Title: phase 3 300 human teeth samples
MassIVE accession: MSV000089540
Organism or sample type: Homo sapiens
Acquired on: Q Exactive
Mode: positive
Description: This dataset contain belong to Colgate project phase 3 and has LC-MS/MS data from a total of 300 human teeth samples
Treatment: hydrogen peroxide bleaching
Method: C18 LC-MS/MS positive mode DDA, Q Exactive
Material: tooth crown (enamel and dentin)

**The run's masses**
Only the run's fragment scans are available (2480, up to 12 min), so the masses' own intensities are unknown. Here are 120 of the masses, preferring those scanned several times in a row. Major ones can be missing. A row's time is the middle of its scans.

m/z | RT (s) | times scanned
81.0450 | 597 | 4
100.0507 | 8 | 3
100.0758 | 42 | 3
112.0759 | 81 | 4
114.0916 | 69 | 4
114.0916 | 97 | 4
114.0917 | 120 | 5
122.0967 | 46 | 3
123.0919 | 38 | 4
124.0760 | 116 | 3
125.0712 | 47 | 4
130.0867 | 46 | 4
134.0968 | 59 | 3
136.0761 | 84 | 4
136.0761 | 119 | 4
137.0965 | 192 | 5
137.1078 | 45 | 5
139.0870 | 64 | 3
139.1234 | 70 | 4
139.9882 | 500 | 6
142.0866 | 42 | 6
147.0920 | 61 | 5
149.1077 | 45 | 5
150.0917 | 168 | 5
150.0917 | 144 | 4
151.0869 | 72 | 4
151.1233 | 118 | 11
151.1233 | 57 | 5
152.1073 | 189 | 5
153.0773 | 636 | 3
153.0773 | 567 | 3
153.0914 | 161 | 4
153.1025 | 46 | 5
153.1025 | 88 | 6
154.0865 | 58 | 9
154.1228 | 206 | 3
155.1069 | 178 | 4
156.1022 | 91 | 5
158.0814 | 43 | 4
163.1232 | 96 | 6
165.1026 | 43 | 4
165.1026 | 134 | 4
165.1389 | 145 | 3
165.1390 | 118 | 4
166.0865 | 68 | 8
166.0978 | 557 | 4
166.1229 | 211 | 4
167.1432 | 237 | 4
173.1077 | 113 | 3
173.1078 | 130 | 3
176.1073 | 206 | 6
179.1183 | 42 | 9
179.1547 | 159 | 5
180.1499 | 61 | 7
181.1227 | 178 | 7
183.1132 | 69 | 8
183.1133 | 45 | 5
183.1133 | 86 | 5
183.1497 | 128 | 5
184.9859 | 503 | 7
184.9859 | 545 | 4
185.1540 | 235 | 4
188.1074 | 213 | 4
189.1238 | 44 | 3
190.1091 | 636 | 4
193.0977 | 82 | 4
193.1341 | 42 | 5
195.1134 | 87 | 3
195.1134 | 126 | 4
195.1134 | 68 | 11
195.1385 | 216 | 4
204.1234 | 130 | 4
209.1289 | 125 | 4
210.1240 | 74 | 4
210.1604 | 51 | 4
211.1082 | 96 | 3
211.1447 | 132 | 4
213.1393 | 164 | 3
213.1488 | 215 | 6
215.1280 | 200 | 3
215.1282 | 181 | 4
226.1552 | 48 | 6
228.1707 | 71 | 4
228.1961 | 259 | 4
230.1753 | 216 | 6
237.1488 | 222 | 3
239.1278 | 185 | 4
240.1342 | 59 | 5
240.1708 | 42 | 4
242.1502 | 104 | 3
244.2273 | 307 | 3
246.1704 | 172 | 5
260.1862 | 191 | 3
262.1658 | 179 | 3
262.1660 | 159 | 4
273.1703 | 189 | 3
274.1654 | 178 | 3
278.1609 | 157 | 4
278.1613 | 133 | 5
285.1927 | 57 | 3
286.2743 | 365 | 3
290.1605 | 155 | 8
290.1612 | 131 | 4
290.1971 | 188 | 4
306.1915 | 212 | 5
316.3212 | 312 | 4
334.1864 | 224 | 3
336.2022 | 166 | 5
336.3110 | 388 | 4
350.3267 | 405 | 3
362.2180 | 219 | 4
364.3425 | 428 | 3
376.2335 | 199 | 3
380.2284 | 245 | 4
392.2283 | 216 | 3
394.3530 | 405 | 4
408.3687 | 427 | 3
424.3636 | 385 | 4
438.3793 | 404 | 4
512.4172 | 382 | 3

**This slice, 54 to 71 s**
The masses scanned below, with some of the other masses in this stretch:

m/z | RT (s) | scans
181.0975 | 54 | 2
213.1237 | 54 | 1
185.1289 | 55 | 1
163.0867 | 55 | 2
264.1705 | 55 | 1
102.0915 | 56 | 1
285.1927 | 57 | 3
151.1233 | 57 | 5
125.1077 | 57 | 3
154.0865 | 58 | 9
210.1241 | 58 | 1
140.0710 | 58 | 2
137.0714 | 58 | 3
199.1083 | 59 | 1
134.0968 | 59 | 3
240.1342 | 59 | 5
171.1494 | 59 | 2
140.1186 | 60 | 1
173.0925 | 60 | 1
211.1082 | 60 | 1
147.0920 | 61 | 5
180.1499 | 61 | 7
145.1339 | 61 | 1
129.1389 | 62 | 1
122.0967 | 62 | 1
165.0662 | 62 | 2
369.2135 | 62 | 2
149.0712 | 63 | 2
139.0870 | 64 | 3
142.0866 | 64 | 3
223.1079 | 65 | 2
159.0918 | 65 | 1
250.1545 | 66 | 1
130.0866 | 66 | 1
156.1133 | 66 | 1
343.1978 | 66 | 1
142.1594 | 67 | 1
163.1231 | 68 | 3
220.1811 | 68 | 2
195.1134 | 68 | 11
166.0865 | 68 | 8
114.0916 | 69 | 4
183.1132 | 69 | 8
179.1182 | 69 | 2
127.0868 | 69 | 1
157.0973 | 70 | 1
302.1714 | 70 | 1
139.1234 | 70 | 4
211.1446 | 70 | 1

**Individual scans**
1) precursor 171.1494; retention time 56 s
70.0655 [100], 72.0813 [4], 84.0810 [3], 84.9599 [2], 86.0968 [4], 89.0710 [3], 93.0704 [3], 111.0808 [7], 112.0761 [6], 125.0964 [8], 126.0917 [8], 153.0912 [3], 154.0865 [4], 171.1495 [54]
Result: C9H19N2O+; most likely C9H18N2O as [M+H]+. No structure assigned.
Assigned peaks: m/z 70.0655 C4H8N+; m/z 86.0968 C5H12N+ loss of C4H7NO; m/z 111.0808 C7H11O+ loss of C2H8N2; m/z 112.0761 C6H10NO+ loss of C3H9N; m/z 125.0964 C8H13O+ loss of CH6N2; m/z 126.0917 C7H12NO+ loss of C2H7N; m/z 171.1495 precursor

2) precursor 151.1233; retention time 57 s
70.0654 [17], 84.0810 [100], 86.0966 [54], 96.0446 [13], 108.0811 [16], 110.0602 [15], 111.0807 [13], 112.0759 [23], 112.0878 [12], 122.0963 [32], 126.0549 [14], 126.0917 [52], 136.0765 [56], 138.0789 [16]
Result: Ion formula C9H15N2+; adduct and structure open.
Assigned peaks: m/z 70.0654 C4H8N+ loss of C5H7N; m/z 84.0810 C5H10N+ loss of C4H5N; m/z 86.0966 C5H12N+ loss of C4H3N; m/z 108.0811 C7H10N+ loss of C2H5N; m/z 122.0963 C8H12N+ loss of CH3N

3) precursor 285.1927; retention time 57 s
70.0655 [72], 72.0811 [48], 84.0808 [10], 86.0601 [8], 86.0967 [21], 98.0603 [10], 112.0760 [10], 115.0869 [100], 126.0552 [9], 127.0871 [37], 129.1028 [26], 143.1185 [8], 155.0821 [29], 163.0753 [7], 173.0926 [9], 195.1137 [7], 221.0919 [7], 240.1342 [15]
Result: Tentatively Melanocyte-inhibiting factor, CC(C)CC(NC(=O)C1CCCN1)C(=O)NCC(N)=O or a related isomer (C13H24N4O3, [M+H]+). A better scan would help confirm this.
Assigned peaks: m/z 70.0655 C4H8N+; m/z 72.0811 C4H10N+; m/z 84.0808 C5H10N+; m/z 86.0601 C4H8NO+; m/z 86.0967 C5H12N+; m/z 98.0603 C5H8NO+; m/z 112.0760 C6H10NO+; m/z 115.0869 C5H11N2O+; m/z 126.0552 C6H8NO2+; m/z 127.0871 C6H11N2O+; m/z 129.1028 C6H13N2O+; m/z 143.1185 C7H15N2O+; m/z 155.0821 C7H11N2O2+; m/z 163.0753 C10H11O2+; m/z 173.0926 C7H13N2O3+; m/z 195.1137 C10H15N2O2+ loss of C3H10N2O; m/z 240.1342 C11H18N3O3+ loss of C2H7N
Ranked candidates for C13H24N4O3 [M+H]+: Melanocyte-inhibiting factor, CC(C)CC(NC(=O)C1CCCN1)C(=O)NCC(N)=O 17%; not listed 83%

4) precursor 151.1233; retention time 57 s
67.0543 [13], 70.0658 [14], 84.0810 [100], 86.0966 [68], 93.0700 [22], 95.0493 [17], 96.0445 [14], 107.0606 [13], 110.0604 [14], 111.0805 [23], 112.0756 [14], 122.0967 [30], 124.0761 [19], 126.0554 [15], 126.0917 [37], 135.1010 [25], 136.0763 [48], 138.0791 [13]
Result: Ion formula C9H15N2+; adduct and structure open.
Assigned peaks: m/z 67.0543 C5H7+ loss of C4H8N2; m/z 70.0658 C4H8N+ loss of C5H7N; m/z 84.0810 C5H10N+ loss of C4H5N; m/z 86.0966 C5H12N+ loss of C4H3N; m/z 93.0700 C7H9+ loss of C2H6N2; m/z 107.0606 C6H7N2+ loss of C3H8; m/z 122.0967 C8H12N+ loss of CH3N

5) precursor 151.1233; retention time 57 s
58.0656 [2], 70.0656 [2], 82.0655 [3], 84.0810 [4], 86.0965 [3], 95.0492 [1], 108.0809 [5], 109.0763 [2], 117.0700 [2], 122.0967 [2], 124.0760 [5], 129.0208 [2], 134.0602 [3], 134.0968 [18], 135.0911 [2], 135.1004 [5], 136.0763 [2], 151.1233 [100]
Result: Ion formula C9H15N2+; adduct and structure open.
Assigned peaks: m/z 58.0656 C3H8N+ loss of C6H7N; m/z 70.0656 C4H8N+ loss of C5H7N; m/z 82.0655 C5H8N+ loss of C4H7N; m/z 84.0810 C5H10N+ loss of C4H5N; m/z 86.0965 C5H12N+ loss of C4H3N; m/z 108.0809 C7H10N+ loss of C2H5N; m/z 109.0763 C6H9N2+ loss of C3H6; m/z 122.0967 C8H12N+ loss of CH3N; m/z 134.0968 C9H12N+ loss of NH3; m/z 135.0911 C8H11N2+ loss of CH4; m/z 151.1233 precursor

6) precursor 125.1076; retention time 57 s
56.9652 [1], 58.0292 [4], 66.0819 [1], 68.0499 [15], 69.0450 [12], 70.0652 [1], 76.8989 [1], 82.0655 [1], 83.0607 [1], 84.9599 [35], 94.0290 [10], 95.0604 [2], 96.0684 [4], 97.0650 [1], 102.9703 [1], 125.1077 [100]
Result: Ion formula probably C7H13N2+. A better scan would help confirm this.

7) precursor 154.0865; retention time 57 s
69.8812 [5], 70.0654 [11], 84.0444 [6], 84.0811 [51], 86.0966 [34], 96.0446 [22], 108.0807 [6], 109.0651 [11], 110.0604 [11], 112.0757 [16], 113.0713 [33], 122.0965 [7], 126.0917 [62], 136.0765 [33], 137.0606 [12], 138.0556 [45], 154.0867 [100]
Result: Ion formula C8H12NO2+; adduct and structure open.
Assigned peaks: m/z 70.0654 C4H8N+ loss of C4H4O2; m/z 84.0444 C4H6NO+ loss of C4H6O; m/z 84.0811 C5H10N+ loss of C3H2O2; m/z 96.0446 C5H6NO+ loss of C3H6O; m/z 108.0807 C7H10N+ loss of CH2O2; m/z 109.0651 C7H9O+ loss of CH3NO; m/z 110.0604 C6H8NO+ loss of C2H4O; m/z 112.0757 C6H10NO+ loss of C2H2O; m/z 126.0917 C7H12NO+ loss of CO; m/z 136.0765 C8H10NO+ loss of H2O; m/z 137.0606 C8H9O2+ loss of NH3; m/z 138.0556 C7H8NO2+ loss of CH4; m/z 154.0867 precursor

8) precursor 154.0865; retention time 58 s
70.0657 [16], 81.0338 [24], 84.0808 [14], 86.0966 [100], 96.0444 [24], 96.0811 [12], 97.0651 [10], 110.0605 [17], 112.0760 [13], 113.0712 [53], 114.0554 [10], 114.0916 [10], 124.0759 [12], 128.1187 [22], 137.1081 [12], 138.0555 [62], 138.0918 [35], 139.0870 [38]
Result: Ion formula C8H12NO2+; adduct and structure open.
Assigned peaks: m/z 70.0657 C4H8N+ loss of C4H4O2; m/z 81.0338 C5H5O+ loss of C3H7NO; m/z 84.0808 C5H10N+ loss of C3H2O2; m/z 96.0444 C5H6NO+ loss of C3H6O; m/z 96.0811 C6H10N+ loss of C2H2O2; m/z 97.0651 C6H9O+ loss of C2H3NO; m/z 110.0605 C6H8NO+ loss of C2H4O; m/z 112.0760 C6H10NO+ loss of C2H2O; m/z 114.0554 C5H8NO2+ loss of C3H4; m/z 124.0759 C7H10NO+ loss of CH2O; m/z 138.0555 C7H8NO2+ loss of CH4

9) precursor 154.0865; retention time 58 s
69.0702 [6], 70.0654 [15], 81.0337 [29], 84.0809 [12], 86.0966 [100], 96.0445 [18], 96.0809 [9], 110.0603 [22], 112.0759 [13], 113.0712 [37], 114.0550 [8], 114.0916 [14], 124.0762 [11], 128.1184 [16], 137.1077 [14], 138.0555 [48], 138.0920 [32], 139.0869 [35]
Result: Ion formula C8H12NO2+; adduct and structure open.
Assigned peaks: m/z 69.0702 C5H9+ loss of C3H3NO2; m/z 70.0654 C4H8N+ loss of C4H4O2; m/z 81.0337 C5H5O+ loss of C3H7NO; m/z 84.0809 C5H10N+ loss of C3H2O2; m/z 96.0445 C5H6NO+ loss of C3H6O; m/z 96.0809 C6H10N+ loss of C2H2O2; m/z 110.0603 C6H8NO+ loss of C2H4O; m/z 112.0759 C6H10NO+ loss of C2H2O; m/z 114.0550 C5H8NO2+ loss of C3H4; m/z 124.0762 C7H10NO+ loss of CH2O; m/z 138.0555 C7H8NO2+ loss of CH4

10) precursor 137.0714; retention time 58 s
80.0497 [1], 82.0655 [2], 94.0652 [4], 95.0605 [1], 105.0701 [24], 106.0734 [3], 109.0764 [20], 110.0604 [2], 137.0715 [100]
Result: Ion formula C7H9N2O+; adduct and structure open.

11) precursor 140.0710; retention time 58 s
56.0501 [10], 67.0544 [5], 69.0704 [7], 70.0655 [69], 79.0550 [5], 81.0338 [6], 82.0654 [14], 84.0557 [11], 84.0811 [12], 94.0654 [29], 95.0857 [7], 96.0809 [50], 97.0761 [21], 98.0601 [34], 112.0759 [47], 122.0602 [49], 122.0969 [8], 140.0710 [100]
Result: Ion formula C7H10NO2+; adduct and structure open.
Assigned peaks: m/z 56.0501 C3H6N+ loss of C4H4O2; m/z 67.0544 C5H7+ loss of C2H3NO2; m/z 69.0704 C5H9+ loss of C2HNO2; m/z 70.0655 C4H8N+ loss of C3H2O2; m/z 79.0550 C6H7+ loss of CH3NO2; m/z 81.0338 C5H5O+ loss of C2H5NO; m/z 82.0654 C5H8N+ loss of C2H2O2; m/z 84.0811 C5H10N+ loss of C2O2; m/z 94.0654 C6H8N+ loss of CH2O2; m/z 96.0809 C6H10N+ loss of CO2; m/z 98.0601 C5H8NO+ loss of C2H2O; m/z 112.0759 C6H10NO+ loss of CO; m/z 122.0602 C7H8NO+ loss of H2O; m/z 140.0710 precursor

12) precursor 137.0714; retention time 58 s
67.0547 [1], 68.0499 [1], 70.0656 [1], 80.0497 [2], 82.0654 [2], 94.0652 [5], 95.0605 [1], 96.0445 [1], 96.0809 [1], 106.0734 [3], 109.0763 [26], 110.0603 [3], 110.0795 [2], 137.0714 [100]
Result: Ion formula C7H9N2O+; adduct and structure open.
Assigned peaks: m/z 68.0499 C4H6N+ loss of C3H3NO; m/z 80.0497 C5H6N+ loss of C2H3NO; m/z 82.0654 C5H8N+ loss of C2HNO; m/z 94.0652 C6H8N+ loss of HNCO; m/z 95.0605 C5H7N2+ loss of C2H2O; m/z 109.0763 C6H9N2+ loss of CO; m/z 110.0603 C6H8NO+ loss of HCN; m/z 137.0714 precursor

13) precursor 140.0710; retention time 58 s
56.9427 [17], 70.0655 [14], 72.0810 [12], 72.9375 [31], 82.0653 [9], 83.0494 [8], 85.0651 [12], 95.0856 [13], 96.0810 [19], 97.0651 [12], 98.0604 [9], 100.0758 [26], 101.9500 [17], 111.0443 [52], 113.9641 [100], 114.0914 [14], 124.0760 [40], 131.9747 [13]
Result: Ion formula C7H10NO2+; adduct and structure open. A better scan would help confirm this. Much of the strong signal is not assigned to this ion.

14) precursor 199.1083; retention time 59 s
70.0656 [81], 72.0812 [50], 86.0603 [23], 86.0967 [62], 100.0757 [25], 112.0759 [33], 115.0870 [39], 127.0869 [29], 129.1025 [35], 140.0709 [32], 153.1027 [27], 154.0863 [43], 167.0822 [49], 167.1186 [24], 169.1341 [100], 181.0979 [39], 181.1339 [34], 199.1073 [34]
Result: C9H15N2O3+; most likely C9H14N2O3 as [M+H]+. No structure assigned.
Assigned peaks: m/z 70.0656 C4H8N+; m/z 72.0812 C4H10N+; m/z 86.0603 C4H8NO+; m/z 86.0967 C5H12N+; m/z 100.0757 C5H10NO+ loss of C4H5NO2; m/z 112.0759 C6H10NO+ loss of C3H5NO2; m/z 115.0870 C5H11N2O+ loss of C4H4O2; m/z 127.0869 C6H11N2O+ loss of C3H4O2; m/z 129.1025 C6H13N2O+ loss of C3H2O2; m/z 140.0709 C7H10NO2+ loss of C2H5NO; m/z 153.1027 C8H13N2O+ loss of CH2O2; m/z 154.0863 C8H12NO2+ loss of CH3NO; m/z 167.0822 C8H11N2O2+ loss of CH4O; m/z 181.0979 C9H13N2O2+ loss of H2O; m/z 199.1073 precursor

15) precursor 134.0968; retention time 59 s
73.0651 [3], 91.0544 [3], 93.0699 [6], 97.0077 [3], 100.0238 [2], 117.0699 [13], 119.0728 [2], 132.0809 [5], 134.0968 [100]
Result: Ion formula C9H12N+; adduct and structure open. Possibly formed in the source.
Assigned peaks: m/z 91.0544 C7H7+ loss of C2H5N; m/z 93.0699 C7H9+ loss of C2H3N; m/z 117.0699 C9H9+ loss of NH3; m/z 134.0968 precursor

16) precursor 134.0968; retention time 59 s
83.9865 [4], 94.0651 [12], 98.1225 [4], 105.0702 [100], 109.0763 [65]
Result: Ion formula C9H12N+; adduct and structure open. Possibly formed in the source.
Assigned peaks: m/z 94.0651 C6H8N+ loss of C3H4; m/z 105.0702 C8H9+ loss of CH3N

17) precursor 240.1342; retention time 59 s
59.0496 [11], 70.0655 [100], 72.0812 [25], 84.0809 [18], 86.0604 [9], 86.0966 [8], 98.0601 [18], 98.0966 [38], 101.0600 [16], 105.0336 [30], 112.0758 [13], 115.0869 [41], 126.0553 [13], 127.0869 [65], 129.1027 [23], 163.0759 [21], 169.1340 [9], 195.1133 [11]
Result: Ion formula C11H18N3O3+; adduct and structure open.
Assigned peaks: m/z 59.0496 C3H7O+; m/z 70.0655 C4H8N+; m/z 72.0812 C4H10N+; m/z 84.0809 C5H10N+; m/z 86.0604 C4H8NO+; m/z 86.0966 C5H12N+; m/z 98.0601 C5H8NO+; m/z 98.0966 C6H12N+; m/z 101.0600 C5H9O2+; m/z 105.0336 C7H5O+; m/z 112.0758 C6H10NO+; m/z 115.0869 C5H11N2O+; m/z 126.0553 C6H8NO2+; m/z 127.0869 C6H11N2O+; m/z 129.1027 C6H13N2O+; m/z 163.0759 C10H11O2+ loss of CH7N3O; m/z 169.1340 C9H17N2O+ loss of C2HNO2; m/z 195.1133 C10H15N2O2+ loss of CH3NO

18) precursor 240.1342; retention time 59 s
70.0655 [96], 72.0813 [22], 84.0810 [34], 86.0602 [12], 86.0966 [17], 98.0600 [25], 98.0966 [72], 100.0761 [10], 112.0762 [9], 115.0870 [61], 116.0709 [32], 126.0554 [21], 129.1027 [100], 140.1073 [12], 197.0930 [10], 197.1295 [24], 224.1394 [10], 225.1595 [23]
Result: C11H18N3O3+; most likely C11H17N3O3 as [M+H]+. No structure assigned. A better scan would help confirm this.
Assigned peaks: m/z 70.0655 C4H8N+; m/z 72.0813 C4H10N+; m/z 84.0810 C5H10N+; m/z 86.0602 C4H8NO+; m/z 86.0966 C5H12N+; m/z 98.0600 C5H8NO+; m/z 98.0966 C6H12N+; m/z 100.0761 C5H10NO+; m/z 112.0762 C6H10NO+; m/z 115.0870 C5H11N2O+; m/z 116.0709 C5H10NO2+; m/z 126.0554 C6H8NO2+; m/z 129.1027 C6H13N2O+; m/z 140.1073 C8H14NO+; m/z 197.0930 C9H13N2O3+ loss of C2H5N; m/z 197.1295 C10H17N2O2+ loss of HNCO
Ranked candidates for C11H17N3O3 [M+H]+: O=C1CCC(C(=O)NCC(=O)N2CCCC2)N1 19%; not listed 81%

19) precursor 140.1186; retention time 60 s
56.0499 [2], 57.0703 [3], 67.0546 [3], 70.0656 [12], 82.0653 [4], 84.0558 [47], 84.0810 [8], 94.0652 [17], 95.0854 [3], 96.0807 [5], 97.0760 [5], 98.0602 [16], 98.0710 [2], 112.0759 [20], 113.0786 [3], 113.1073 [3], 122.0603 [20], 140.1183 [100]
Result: C7H14N3+; most likely C7H13N3 as [M+H]+. No structure assigned.
Assigned peaks: m/z 56.0499 C3H6N+ loss of C4H8N2; m/z 57.0703 C4H9+ loss of C3H5N3; m/z 67.0546 C5H7+ loss of C2H7N3; m/z 70.0656 C4H8N+ loss of C3H6N2; m/z 82.0653 C5H8N+ loss of C2H6N2; m/z 84.0558 C3H6N3+ loss of C4H8; m/z 84.0810 C5H10N+ loss of C2H4N2; m/z 94.0652 C6H8N+ loss of CH6N2; m/z 96.0807 C6H10N+ loss of CH4N2; m/z 97.0760 C5H9N2+ loss of C2H5N; m/z 98.0710 C4H8N3+ loss of C3H6; m/z 113.1073 C6H13N2+ loss of HCN; m/z 140.1183 precursor

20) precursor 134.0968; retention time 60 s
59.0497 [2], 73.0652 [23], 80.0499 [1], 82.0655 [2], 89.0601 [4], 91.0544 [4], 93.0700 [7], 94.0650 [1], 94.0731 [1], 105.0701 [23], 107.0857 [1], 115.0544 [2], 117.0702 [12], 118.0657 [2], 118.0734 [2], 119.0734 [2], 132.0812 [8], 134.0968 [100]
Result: Ion formula C9H12N+; adduct and structure open. Possibly formed in the source.
Assigned peaks: m/z 80.0499 C5H6N+ loss of C4H6; m/z 82.0655 C5H8N+ loss of C4H4; m/z 91.0544 C7H7+ loss of C2H5N; m/z 93.0700 C7H9+ loss of C2H3N; m/z 94.0650 C6H8N+ loss of C3H4; m/z 105.0701 C8H9+ loss of CH3N; m/z 107.0857 C8H11+ loss of HCN; m/z 117.0702 C9H9+ loss of NH3; m/z 118.0657 C8H8N+ loss of CH4; m/z 134.0968 precursor

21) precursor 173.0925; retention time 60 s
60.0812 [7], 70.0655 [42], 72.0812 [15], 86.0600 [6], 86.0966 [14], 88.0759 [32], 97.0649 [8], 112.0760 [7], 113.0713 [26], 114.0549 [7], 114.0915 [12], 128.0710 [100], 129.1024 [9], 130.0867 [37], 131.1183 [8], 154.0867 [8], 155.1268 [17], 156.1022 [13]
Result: C7H13N2O3+; most likely C7H12N2O3 as [M+H]+. No structure assigned.
Assigned peaks: m/z 60.0812 C3H10N+; m/z 70.0655 C4H8N+; m/z 72.0812 C4H10N+; m/z 86.0600 C4H8NO+ loss of C3H5NO2; m/z 86.0966 C5H12N+ loss of C2HNO3; m/z 88.0759 C4H10NO+ loss of C3H3NO2; m/z 97.0649 C6H9O+ loss of CH4N2O2; m/z 112.0760 C6H10NO+ loss of CH3NO2; m/z 113.0713 C5H9N2O+ loss of C2H4O2; m/z 114.0549 C5H8NO2+ loss of C2H5NO; m/z 114.0915 C6H12NO+ loss of CHNO2; m/z 128.0710 C6H10NO2+ loss of CH3NO; m/z 129.1024 C6H13N2O+ loss of CO2; m/z 130.0867 C6H12NO2+ loss of HNCO
Ranked candidates for C7H12N2O3 [M+H]+: methyl (2S)-1-carbamoylpyrrolidine-2-carboxylate, COC(=O)C1CCCN1C(N)=O 37%; not listed 63%

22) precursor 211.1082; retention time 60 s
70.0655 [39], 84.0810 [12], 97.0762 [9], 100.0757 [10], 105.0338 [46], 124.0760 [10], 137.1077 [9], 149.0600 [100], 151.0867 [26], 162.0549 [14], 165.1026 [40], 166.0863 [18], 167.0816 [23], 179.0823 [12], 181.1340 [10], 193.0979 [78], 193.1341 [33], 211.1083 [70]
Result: Ion formula C10H15N2O3+; adduct and structure open.
Assigned peaks: m/z 70.0655 C4H8N+; m/z 84.0810 C5H10N+; m/z 97.0762 C5H9N2+; m/z 100.0757 C5H10NO+; m/z 105.0338 C7H5O+; m/z 124.0760 C7H10NO+ loss of C3H5NO2; m/z 137.1077 C8H13N2+ loss of C2H2O3; m/z 149.0600 C9H9O2+ loss of CH6N2O; m/z 151.0867 C8H11N2O+ loss of C2H4O2; m/z 162.0549 C9H8NO2+; m/z 165.1026 C9H13N2O+ loss of CH2O2; m/z 166.0863 C9H12NO2+ loss of CH3NO; m/z 167.0816 C8H11N2O2+ loss of C2H4O; m/z 179.0823 C9H11N2O2+ loss of CH4O; m/z 193.0979 C10H13N2O2+ loss of H2O; m/z 211.1083 precursor

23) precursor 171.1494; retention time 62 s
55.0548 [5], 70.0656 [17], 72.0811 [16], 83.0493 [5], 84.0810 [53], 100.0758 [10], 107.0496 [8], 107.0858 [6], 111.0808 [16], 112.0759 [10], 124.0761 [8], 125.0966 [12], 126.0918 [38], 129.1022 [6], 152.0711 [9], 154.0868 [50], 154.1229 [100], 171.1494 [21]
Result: C9H19N2O+; most likely C9H18N2O as [M+H]+. No structure assigned.
Assigned peaks: m/z 55.0548 C4H7+; m/z 70.0656 C4H8N+; m/z 72.0811 C4H10N+ loss of C5H9NO; m/z 83.0493 C5H7O+ loss of C4H12N2; m/z 84.0810 C5H10N+ loss of C4H9NO; m/z 100.0758 C5H10NO+ loss of C4H9N; m/z 107.0858 C8H11+; m/z 111.0808 C7H11O+ loss of C2H8N2; m/z 112.0759 C6H10NO+ loss of C3H9N; m/z 125.0966 C8H13O+ loss of CH6N2; m/z 126.0918 C7H12NO+ loss of C2H7N; m/z 129.1022 C6H13N2O+ loss of C3H6; m/z 154.1229 C9H16NO+ loss of NH3; m/z 171.1494 precursor

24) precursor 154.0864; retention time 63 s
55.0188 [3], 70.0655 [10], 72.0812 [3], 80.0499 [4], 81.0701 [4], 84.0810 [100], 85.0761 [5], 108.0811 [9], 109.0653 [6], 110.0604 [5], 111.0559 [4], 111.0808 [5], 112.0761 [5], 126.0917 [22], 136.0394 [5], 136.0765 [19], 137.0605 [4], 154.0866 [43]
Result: Ion formula C8H12NO2+; adduct and structure open.
Assigned peaks: m/z 70.0655 C4H8N+ loss of C4H4O2; m/z 80.0499 C5H6N+ loss of C3H6O2; m/z 84.0810 C5H10N+ loss of C3H2O2; m/z 108.0811 C7H10N+ loss of CH2O2; m/z 109.0653 C7H9O+ loss of CH3NO; m/z 110.0604 C6H8NO+ loss of C2H4O; m/z 111.0808 C7H11O+ loss of HNCO; m/z 112.0761 C6H10NO+ loss of C2H2O; m/z 126.0917 C7H12NO+ loss of CO; m/z 136.0765 C8H10NO+ loss of H2O; m/z 154.0866 precursor

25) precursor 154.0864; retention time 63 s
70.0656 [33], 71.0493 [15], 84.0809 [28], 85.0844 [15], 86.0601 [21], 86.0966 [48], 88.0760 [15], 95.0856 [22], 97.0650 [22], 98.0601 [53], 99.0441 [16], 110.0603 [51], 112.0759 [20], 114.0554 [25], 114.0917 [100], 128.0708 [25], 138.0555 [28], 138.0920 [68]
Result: Ion formula C8H12NO2+; adduct and structure open.
Assigned peaks: m/z 70.0656 C4H8N+ loss of C4H4O2; m/z 71.0493 C4H7O+ loss of C4H5NO; m/z 84.0809 C5H10N+ loss of C3H2O2; m/z 86.0601 C4H8NO+ loss of C4H4O; m/z 88.0760 C4H10NO+ loss of C4H2O; m/z 95.0856 C7H11+ loss of CHNO2; m/z 97.0650 C6H9O+ loss of C2H3NO; m/z 98.0601 C5H8NO+ loss of C3H4O; m/z 99.0441 C5H7O2+ loss of C3H5N; m/z 110.0603 C6H8NO+ loss of C2H4O; m/z 112.0759 C6H10NO+ loss of C2H2O; m/z 114.0554 C5H8NO2+ loss of C3H4; m/z 128.0708 C6H10NO2+ loss of C2H2; m/z 138.0555 C7H8NO2+ loss of CH4

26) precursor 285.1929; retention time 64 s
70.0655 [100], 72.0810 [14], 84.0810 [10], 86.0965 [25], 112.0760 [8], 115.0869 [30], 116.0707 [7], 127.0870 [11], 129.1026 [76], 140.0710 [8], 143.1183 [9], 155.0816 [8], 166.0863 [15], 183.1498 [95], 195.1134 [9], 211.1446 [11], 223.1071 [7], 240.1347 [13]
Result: Likely Melanocyte-inhibiting factor, CC(C)CC(NC(=O)C1CCCN1)C(=O)NCC(N)=O or a close isomer (C13H24N4O3, [M+H]+).
Assigned peaks: m/z 70.0655 C4H8N+; m/z 72.0810 C4H10N+; m/z 84.0810 C5H10N+; m/z 86.0965 C5H12N+; m/z 112.0760 C6H10NO+; m/z 115.0869 C5H11N2O+; m/z 116.0707 C5H10NO2+; m/z 127.0870 C6H11N2O+; m/z 129.1026 C6H13N2O+; m/z 140.0710 C7H10NO2+; m/z 143.1183 C7H15N2O+; m/z 155.0816 C7H11N2O2+; m/z 166.0863 C9H12NO2+; m/z 183.1498 C10H19N2O+; m/z 195.1134 C10H15N2O2+ loss of C3H10N2O; m/z 211.1446 C11H19N2O2+ loss of C2H6N2O; m/z 240.1347 C11H18N3O3+ loss of C2H7N
Ranked candidates for C13H24N4O3 [M+H]+: Melanocyte-inhibiting factor, CC(C)CC(NC(=O)C1CCCN1)C(=O)NCC(N)=O 21%; not listed 79%

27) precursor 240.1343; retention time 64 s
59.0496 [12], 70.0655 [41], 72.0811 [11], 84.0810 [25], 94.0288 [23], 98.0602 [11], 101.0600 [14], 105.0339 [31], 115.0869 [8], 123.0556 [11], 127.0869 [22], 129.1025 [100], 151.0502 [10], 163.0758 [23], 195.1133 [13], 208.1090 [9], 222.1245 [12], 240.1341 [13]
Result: C11H18N3O3+; most likely C11H17N3O3 as [M+H]+. No structure assigned.
Assigned peaks: m/z 59.0496 C3H7O+; m/z 70.0655 C4H8N+; m/z 72.0811 C4H10N+; m/z 84.0810 C5H10N+; m/z 94.0288 C5H4NO+; m/z 98.0602 C5H8NO+; m/z 101.0600 C5H9O2+; m/z 105.0339 C7H5O+; m/z 115.0869 C5H11N2O+; m/z 123.0556 C6H7N2O+; m/z 127.0869 C6H11N2O+; m/z 129.1025 C6H13N2O+; m/z 151.0502 C7H7N2O2+ loss of C4H11NO; m/z 163.0758 C10H11O2+ loss of CH7N3O; m/z 195.1133 C10H15N2O2+ loss of CH3NO; m/z 208.1090 C10H14N3O2+ loss of CH4O; m/z 222.1245 C11H16N3O2+ loss of H2O; m/z 240.1341 precursor
Ranked candidates for C11H17N3O3 [M+H]+: O=C1CCC(C(=O)NCC(=O)N2CCCC2)N1 20%; not listed 80%

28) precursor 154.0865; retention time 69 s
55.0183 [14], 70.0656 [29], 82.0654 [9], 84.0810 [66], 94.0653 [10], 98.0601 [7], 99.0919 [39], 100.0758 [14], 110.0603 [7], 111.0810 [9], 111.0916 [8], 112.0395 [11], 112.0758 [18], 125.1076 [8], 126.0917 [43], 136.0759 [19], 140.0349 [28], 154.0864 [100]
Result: Ion formula C8H12NO2+; adduct and structure open.
Assigned peaks: m/z 55.0183 C3H3O+ loss of C5H9NO; m/z 70.0656 C4H8N+ loss of C4H4O2; m/z 82.0654 C5H8N+ loss of C3H4O2; m/z 84.0810 C5H10N+ loss of C3H2O2; m/z 94.0653 C6H8N+ loss of C2H4O2; m/z 98.0601 C5H8NO+ loss of C3H4O; m/z 100.0758 C5H10NO+ loss of C3H2O; m/z 110.0603 C6H8NO+ loss of C2H4O; m/z 111.0810 C7H11O+ loss of HNCO; m/z 112.0395 C5H6NO2+ loss of C3H6; m/z 112.0758 C6H10NO+ loss of C2H2O; m/z 126.0917 C7H12NO+ loss of CO; m/z 136.0759 C8H10NO+ loss of H2O; m/z 154.0864 precursor

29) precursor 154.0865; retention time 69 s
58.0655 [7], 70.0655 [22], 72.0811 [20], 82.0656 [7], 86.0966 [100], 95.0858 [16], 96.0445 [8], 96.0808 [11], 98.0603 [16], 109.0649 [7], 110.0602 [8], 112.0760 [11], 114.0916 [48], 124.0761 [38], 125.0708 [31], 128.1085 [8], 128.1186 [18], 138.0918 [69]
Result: Ion formula C8H12NO2+; adduct and structure open.
Assigned peaks: m/z 58.0655 C3H8N+ loss of C5H4O2; m/z 70.0655 C4H8N+ loss of C4H4O2; m/z 72.0811 C4H10N+ loss of C4H2O2; m/z 82.0656 C5H8N+ loss of C3H4O2; m/z 95.0858 C7H11+ loss of CHNO2; m/z 96.0445 C5H6NO+ loss of C3H6O; m/z 96.0808 C6H10N+ loss of C2H2O2; m/z 98.0603 C5H8NO+ loss of C3H4O; m/z 109.0649 C7H9O+ loss of CH3NO; m/z 110.0602 C6H8NO+ loss of C2H4O; m/z 112.0760 C6H10NO+ loss of C2H2O; m/z 124.0761 C7H10NO+ loss of CH2O

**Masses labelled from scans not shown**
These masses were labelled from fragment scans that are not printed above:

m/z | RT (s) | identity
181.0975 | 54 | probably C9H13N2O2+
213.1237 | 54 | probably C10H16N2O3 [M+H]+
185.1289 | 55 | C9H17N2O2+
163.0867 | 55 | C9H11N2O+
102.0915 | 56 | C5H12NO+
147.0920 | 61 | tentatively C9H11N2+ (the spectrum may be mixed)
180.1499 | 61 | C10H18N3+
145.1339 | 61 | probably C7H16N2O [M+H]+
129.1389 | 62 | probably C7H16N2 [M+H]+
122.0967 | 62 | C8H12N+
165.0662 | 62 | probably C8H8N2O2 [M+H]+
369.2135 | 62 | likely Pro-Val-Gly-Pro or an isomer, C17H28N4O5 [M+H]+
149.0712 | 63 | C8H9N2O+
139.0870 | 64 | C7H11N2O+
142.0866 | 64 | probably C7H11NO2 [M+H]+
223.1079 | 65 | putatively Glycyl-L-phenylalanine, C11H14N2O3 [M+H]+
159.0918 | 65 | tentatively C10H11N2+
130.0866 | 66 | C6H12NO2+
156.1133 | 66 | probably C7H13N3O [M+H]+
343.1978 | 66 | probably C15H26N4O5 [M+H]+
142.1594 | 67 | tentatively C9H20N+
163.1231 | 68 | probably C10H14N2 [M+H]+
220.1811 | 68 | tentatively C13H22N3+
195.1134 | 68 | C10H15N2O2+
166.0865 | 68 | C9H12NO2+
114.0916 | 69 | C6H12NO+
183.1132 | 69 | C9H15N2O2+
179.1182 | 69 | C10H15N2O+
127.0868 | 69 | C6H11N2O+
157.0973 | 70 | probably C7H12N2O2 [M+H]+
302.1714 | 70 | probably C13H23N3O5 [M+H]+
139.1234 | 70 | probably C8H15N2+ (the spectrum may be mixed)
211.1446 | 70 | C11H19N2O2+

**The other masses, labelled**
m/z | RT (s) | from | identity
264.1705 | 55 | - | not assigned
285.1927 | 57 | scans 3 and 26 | likely Melanocyte-inhibiting factor or an isomer, C13H24N4O3 [M+H]+
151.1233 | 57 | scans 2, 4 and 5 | C9H15N2+
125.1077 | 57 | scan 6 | tentatively C7H13N2+
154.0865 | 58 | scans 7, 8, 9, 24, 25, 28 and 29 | C8H12NO2+
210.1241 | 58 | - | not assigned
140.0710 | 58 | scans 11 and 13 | C7H10NO2+
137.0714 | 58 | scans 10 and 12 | probably C7H9N2O+
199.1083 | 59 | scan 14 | probably C9H14N2O3 [M+H]+
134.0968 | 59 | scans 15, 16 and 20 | C9H12N+
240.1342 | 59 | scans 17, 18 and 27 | probably C11H17N3O3 [M+H]+
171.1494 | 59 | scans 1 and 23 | probably C9H18N2O [M+H]+
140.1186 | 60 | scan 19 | probably C7H13N3 [M+H]+
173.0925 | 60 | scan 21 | probably C7H12N2O3 [M+H]+
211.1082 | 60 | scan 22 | C10H15N2O3+
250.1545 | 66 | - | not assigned